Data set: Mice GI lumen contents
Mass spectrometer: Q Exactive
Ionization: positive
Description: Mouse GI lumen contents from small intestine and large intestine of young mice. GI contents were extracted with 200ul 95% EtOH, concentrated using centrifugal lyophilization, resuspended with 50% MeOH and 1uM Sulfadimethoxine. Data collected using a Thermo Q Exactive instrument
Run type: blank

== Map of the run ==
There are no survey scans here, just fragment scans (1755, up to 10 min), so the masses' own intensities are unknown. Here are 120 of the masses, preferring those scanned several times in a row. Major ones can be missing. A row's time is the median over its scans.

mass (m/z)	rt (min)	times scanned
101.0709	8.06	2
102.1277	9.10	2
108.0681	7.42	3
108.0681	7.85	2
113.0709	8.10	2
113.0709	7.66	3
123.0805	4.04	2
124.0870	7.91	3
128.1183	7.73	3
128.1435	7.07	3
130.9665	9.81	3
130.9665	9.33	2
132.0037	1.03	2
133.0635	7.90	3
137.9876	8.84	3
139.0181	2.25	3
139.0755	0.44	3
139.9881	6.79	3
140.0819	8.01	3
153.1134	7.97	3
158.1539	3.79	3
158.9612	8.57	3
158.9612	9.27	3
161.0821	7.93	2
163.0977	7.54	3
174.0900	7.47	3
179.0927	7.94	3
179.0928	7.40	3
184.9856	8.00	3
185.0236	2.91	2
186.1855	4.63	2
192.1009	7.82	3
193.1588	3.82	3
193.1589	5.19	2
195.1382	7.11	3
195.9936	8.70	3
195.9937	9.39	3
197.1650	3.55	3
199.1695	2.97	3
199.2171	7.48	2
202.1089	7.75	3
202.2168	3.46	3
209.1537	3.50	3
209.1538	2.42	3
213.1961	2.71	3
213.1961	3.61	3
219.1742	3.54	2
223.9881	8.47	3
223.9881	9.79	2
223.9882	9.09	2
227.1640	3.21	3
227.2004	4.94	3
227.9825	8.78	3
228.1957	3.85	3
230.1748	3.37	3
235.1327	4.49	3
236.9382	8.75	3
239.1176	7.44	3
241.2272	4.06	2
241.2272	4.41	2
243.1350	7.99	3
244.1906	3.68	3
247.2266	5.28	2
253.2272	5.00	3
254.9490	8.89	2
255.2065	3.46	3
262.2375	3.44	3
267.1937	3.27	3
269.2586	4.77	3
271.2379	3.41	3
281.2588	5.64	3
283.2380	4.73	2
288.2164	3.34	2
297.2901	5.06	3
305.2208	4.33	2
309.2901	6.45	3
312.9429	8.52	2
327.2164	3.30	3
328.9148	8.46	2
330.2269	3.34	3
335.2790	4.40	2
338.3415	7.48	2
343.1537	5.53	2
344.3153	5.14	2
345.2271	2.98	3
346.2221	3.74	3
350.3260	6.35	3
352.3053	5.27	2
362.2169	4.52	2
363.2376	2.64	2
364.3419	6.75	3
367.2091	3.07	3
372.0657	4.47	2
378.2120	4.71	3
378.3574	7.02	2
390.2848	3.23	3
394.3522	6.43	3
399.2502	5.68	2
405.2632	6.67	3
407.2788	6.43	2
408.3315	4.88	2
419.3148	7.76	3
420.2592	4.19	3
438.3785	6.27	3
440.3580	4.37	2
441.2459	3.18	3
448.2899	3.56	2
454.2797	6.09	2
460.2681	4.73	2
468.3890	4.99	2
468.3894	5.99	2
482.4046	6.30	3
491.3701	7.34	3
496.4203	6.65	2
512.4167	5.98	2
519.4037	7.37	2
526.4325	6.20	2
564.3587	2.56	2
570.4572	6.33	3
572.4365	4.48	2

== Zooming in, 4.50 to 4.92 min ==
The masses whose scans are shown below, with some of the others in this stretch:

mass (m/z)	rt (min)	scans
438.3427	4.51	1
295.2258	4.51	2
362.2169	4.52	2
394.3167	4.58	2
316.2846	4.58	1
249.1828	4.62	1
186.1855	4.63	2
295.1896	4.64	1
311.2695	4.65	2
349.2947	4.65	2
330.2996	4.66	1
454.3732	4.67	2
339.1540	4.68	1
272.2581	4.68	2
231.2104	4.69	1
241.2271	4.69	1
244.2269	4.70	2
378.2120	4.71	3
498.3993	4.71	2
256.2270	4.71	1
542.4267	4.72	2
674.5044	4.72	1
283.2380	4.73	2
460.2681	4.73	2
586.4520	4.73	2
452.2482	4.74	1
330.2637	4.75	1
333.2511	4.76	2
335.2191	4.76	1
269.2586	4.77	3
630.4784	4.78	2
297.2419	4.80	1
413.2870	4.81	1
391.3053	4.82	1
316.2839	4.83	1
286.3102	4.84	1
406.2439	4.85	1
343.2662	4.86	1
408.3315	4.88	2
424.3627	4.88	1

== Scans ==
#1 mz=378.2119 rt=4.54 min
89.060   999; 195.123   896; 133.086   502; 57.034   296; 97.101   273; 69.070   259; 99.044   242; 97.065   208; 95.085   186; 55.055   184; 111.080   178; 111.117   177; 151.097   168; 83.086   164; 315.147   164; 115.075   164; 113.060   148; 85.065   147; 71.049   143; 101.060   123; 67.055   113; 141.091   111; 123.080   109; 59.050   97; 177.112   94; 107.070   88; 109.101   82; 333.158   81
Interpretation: Ion C17H32NO8+, likely [M+NH4]+ of C17H28O8; structure open. Confidence 0.76.
Ranked candidates for C17H28O8 [M+NH4]+: C(OCC(COCC1CO1)(COCC1CO1)COCC1CO1)C1CO1: 0.37 | not listed: 0.63

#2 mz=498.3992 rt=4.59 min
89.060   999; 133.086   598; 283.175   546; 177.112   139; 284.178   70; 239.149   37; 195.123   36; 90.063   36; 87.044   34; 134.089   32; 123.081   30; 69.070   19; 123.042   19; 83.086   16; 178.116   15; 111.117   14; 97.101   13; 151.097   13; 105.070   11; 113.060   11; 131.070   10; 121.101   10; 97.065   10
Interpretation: Fragment formulas: 283.175 C12H27O7+, 177.112 C8H17O4+, 133.086 C6H13O3+, 89.060 C4H9O2+. Best ion formula, uncertain: C25H56NO8+. Confidence 0.67.
Ranked candidates for C25H52O8 [M+NH4]+: OCCCCCCCCCCCCCOCCOCCOCCOCCOCCOCCO (in silico): 0.09 | CCCCCCCCCCCC(O)COCCOCCOCCOCCOCCOCCO (in silico): 0.03 | not listed: 0.88

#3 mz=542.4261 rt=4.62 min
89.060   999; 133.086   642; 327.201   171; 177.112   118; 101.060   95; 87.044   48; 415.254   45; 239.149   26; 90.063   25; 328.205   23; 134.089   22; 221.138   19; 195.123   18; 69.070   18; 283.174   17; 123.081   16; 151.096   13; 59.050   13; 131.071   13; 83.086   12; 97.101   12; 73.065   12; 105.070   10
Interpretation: Ion C27H60NO9+, likely [M+NH4]+ of C27H56O9; structure open. Confidence 0.96. Likely class: Organooxygen compounds.
Ranked candidates for C27H56O9 [M+NH4]+: CCCCCCCCCCCOCCOCCOCCOCCOCCOCCOCCOCCO: 0.18 | CCCCCCCCCC(C)OCCOCCOCCOCCOCCOCCOCCOCCO (in silico): 0.10 | CCCCCCCCC(CC)OCCOCCOCCOCCOCCOCCOCCOCCO (in silico): 0.04 | not listed: 0.68

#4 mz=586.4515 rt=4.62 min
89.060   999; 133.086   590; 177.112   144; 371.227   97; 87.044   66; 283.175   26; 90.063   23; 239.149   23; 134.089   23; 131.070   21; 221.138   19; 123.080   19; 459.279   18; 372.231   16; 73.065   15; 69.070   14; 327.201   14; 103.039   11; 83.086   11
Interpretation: Assigned ions: 133.086 C6H13O3+, 89.060 C4H9O2+. Ion C29H64NO10+, likely [M+NH4]+ of C29H60O10; structure open. Confidence 0.82.

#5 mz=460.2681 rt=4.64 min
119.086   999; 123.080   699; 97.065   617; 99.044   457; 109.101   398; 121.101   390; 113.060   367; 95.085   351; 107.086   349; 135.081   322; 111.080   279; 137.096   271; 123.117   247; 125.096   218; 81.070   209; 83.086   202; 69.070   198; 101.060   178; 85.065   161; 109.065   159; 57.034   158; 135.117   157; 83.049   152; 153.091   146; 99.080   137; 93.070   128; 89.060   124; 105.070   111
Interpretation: Formula candidates: C26H38NO6+, score 0.53. Assuming C26H38NO6+: assigned ions: 123.080 C8H11O+, 119.086 C9H11+, 99.044 C5H7O2+, 97.065 C6H9O+. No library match.

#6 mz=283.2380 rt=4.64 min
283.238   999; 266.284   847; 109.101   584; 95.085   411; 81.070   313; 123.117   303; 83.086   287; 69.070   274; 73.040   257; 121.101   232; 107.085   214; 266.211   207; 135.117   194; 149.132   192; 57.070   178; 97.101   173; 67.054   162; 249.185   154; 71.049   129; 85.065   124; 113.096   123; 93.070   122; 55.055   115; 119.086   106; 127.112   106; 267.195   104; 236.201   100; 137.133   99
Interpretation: Precursor loses NH3 to 266.211. Small ions: 109.101 C8H13+, 95.085 C7H11+, 83.086 C6H11+, 81.070 C6H9+, 69.070 C5H9+. No confident formula. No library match.

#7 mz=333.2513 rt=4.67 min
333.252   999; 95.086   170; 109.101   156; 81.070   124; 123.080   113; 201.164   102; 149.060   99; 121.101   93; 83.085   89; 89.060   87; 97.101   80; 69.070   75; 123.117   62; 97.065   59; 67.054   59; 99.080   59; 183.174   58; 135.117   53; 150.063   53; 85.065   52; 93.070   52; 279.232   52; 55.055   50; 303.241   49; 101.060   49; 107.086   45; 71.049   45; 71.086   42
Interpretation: Composition C18H34N2NaO2+; not identified further. Another ion of the same compound would help confirm this. Confidence 0.92.

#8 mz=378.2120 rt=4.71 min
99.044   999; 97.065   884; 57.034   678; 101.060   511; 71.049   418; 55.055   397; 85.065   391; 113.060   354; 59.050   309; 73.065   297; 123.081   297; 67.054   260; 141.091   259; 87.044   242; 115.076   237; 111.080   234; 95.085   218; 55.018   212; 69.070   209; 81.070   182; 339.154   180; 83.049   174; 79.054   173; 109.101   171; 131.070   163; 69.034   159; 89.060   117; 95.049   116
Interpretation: Assigned product ions: 101.060 C5H9O2+, 99.044 C5H7O2+, 97.065 C6H9O+, 71.049 C4H7O+, 57.034 C3H5O+, 55.055 C4H7+. Best ion formula, uncertain: C17H32NO8+. Confidence 0.63.

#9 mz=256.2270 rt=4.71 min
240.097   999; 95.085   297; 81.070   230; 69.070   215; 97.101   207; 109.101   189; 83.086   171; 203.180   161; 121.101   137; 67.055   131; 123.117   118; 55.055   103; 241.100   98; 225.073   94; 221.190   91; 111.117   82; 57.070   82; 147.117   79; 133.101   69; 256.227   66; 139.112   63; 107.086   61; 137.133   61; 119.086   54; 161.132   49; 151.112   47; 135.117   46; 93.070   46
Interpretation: Assigned product ions: 97.101 C7H13+, 95.085 C7H11+, 81.070 C6H9+, 69.070 C5H9+. Ion C15H30NO2+, likely [M+NH4]+ of C15H26O2; structure open. Confidence 0.87.

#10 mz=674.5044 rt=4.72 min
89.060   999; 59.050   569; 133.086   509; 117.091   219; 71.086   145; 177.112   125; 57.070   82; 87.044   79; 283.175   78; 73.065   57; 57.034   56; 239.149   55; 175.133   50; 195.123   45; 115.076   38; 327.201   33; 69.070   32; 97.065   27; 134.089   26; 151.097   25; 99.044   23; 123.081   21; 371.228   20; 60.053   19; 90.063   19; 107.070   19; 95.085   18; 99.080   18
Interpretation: Small ions: 133.086 C6H13O3+, 117.091 C6H13O2+, 89.060 C4H9O2+, 71.086 C5H11+, 59.050 C3H7O+. Possible markers: 133.086 (polyethylene glycol unit), 89.060 (polyethylene glycol unit). No confident formula. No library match.

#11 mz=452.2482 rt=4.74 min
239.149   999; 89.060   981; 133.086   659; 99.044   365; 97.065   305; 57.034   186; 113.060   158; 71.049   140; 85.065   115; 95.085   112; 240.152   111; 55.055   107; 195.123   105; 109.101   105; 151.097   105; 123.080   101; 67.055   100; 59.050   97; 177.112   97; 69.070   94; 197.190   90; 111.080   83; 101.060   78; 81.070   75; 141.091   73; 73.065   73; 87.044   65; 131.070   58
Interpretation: Small ions: 133.086 C6H13O3+, 99.044 C5H7O2+, 97.065 C6H9O+, 89.060 C4H9O2+, 57.034 C3H5O+. Possible markers: 133.086 (polyethylene glycol unit), 89.060 (polyethylene glycol unit). Formula candidates: C20H38NO10+, score 0.86. If right, neutral C20H34O10, [M+NH4]+. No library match.

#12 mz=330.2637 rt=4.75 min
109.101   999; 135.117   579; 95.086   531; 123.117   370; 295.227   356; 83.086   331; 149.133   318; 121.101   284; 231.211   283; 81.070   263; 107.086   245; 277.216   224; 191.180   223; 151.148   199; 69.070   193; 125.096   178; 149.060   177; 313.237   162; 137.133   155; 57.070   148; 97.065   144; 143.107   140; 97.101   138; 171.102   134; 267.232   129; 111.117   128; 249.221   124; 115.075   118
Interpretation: Assigned product ions: 295.227 C18H31O3+, 135.117 C10H15+, 109.101 C8H13+, 95.086 C7H11+. Ion C18H36NO4+, likely [M+NH4]+ of C18H32O4; structure open. Confidence 0.98.

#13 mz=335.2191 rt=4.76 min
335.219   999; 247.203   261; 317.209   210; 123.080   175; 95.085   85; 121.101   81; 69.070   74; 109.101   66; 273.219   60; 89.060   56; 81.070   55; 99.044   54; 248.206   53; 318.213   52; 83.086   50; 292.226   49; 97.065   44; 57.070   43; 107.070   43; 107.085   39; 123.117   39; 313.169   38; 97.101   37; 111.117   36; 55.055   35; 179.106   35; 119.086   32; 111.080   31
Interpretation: Appears at about the same time as scan 12, and the two masses fit one molecule, C18H32O4, as [M+NH4]+ there and [M+Na]+ here. That would make the ion C18H32NaO4+.

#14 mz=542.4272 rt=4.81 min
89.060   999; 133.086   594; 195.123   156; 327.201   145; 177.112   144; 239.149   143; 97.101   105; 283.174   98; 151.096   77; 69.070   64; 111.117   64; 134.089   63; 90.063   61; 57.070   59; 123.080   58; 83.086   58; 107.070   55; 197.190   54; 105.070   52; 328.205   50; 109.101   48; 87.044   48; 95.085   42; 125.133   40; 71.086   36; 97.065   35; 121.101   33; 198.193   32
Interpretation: Ion C27H60NO9+, likely [M+NH4]+ of C27H56O9; structure open. Confidence 0.94.

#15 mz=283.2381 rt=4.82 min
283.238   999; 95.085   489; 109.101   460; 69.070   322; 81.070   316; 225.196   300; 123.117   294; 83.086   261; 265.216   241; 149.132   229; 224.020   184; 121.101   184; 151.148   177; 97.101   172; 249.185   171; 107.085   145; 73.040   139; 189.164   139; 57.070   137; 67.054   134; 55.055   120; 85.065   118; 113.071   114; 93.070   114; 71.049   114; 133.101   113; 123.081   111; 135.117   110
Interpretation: Peaks explained: 109.101 C8H13+, 95.085 C7H11+. Precursor ion composition C16H31N2O2+; no structure assigned.

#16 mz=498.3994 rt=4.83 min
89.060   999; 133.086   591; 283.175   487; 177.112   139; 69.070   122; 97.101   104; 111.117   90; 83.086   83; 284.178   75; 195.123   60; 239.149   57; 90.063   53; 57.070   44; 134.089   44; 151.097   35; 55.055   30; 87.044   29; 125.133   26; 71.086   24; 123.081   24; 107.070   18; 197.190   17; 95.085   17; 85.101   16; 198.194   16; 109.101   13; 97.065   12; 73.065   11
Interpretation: Assigned product ions: 283.175 C12H27O7+, 133.086 C6H13O3+, 89.060 C4H9O2+. Best ion formula, uncertain: C25H56NO8+. Confidence 0.67.
Ranked candidates for C25H52O8 [M+NH4]+: OCCCCCCCCCCCCCOCCOCCOCCOCCOCCOCCO (in silico): 0.09 | CCCCCCCCCCCC(O)COCCOCCOCCOCCOCCOCCO (in silico): 0.03 | not listed: 0.88

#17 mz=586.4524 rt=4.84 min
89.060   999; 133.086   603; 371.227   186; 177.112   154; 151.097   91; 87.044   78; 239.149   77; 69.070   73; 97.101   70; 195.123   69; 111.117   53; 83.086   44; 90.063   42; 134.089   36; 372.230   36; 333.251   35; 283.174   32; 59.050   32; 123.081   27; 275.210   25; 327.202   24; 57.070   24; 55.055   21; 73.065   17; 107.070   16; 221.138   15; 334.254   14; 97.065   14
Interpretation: Assigned ions: 371.227 C16H35O9+, 177.112 C8H17O4+, 133.086 C6H13O3+, 89.060 C4H9O2+. Ion C29H64NO10+, likely [M+NH4]+ of C29H60O10; structure open. Confidence 0.81.

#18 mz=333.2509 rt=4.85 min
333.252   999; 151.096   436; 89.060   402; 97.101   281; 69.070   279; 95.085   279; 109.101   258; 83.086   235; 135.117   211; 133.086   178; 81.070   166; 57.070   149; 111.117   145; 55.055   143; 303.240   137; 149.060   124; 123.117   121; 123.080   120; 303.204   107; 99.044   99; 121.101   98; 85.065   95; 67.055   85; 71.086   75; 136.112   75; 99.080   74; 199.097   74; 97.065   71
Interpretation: Precursor loses CH2O to 303.240. Best ion formula, uncertain: C18H34N2NaO2+. Another ion of the same compound would help confirm this. Confidence 0.90.

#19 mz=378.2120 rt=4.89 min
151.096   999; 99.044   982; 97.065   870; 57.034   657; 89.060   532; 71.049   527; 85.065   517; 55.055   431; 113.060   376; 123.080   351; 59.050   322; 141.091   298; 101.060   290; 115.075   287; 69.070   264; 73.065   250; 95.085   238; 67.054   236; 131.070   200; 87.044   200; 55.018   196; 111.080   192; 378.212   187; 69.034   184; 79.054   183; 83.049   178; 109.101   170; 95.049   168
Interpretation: Ion C17H32NO8+, likely [M+NH4]+ of C17H28O8; structure open. Confidence 0.79.
Ranked candidates for C17H28O8 [M+NH4]+: C(OCC(COCC1CO1)(COCC1CO1)COCC1CO1)C1CO1: 0.37 | not listed: 0.63

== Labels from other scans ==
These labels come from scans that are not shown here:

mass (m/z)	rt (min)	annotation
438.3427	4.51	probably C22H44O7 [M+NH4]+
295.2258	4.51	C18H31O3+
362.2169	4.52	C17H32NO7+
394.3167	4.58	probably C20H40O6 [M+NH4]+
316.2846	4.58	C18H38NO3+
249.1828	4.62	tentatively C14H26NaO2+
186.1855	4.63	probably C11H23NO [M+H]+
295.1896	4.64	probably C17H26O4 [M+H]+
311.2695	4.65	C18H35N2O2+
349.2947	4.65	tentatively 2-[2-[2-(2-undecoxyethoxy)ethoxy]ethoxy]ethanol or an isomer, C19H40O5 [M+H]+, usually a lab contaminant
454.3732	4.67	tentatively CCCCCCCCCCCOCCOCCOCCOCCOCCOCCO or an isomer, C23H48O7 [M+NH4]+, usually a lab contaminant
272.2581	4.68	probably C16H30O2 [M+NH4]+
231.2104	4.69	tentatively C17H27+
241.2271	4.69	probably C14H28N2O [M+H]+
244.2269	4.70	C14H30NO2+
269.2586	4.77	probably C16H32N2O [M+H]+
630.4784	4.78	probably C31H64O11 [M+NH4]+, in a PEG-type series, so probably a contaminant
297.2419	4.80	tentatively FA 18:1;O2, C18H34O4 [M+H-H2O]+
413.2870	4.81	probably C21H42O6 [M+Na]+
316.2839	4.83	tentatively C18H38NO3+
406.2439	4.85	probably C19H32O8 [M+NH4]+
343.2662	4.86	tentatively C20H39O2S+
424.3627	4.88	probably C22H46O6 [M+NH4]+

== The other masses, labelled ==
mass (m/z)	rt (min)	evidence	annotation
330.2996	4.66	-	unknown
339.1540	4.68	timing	probably [M+2Na-H]+ of the molecule that gives 295.1896 (C17H26O4)
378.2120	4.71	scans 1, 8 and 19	probably C17H28O8 [M+NH4]+
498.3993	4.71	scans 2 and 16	tentatively C25H56NO8+, in a PEG-type series, so probably a contaminant
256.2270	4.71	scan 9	probably C15H26O2 [M+NH4]+
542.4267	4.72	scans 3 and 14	probably C27H56O9 [M+NH4]+, in a PEG-type series, so probably a contaminant
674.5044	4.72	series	probably a PEG-type polymer or detergent, one of a series with steps of C2H4O
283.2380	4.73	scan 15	C16H31N2O2+
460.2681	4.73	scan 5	unknown
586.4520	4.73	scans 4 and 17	probably C29H60O10 [M+NH4]+, in a PEG-type series, so probably a contaminant
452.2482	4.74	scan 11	unknown
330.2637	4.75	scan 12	probably C18H32O4 [M+NH4]+
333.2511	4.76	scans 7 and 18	probably C18H34N2NaO2+
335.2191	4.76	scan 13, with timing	probably [M+Na]+ of the molecule that gives 330.2637 (C18H32O4)
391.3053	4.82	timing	probably [M+H]+ of the molecule that gives 413.2870 (C21H42O6)
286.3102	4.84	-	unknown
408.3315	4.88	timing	probably [M+NH4]+ of the molecule that gives 413.2870 (C21H42O6)

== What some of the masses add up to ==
- At 4.64 min, 2 masses probably come from one molecule, C17H26O4: 295.1896 [M+H]+ and 339.1540 [M+2Na-H]+.
- At 4.75 min, 2 masses probably come from one molecule, C18H32O4: 330.2637 [M+NH4]+ and 335.2191 [M+Na]+.
- At 4.81 min, 3 masses probably come from one molecule, C21H42O6: 413.2870 [M+Na]+, 391.3053 [M+H]+ and 408.3315 [M+NH4]+.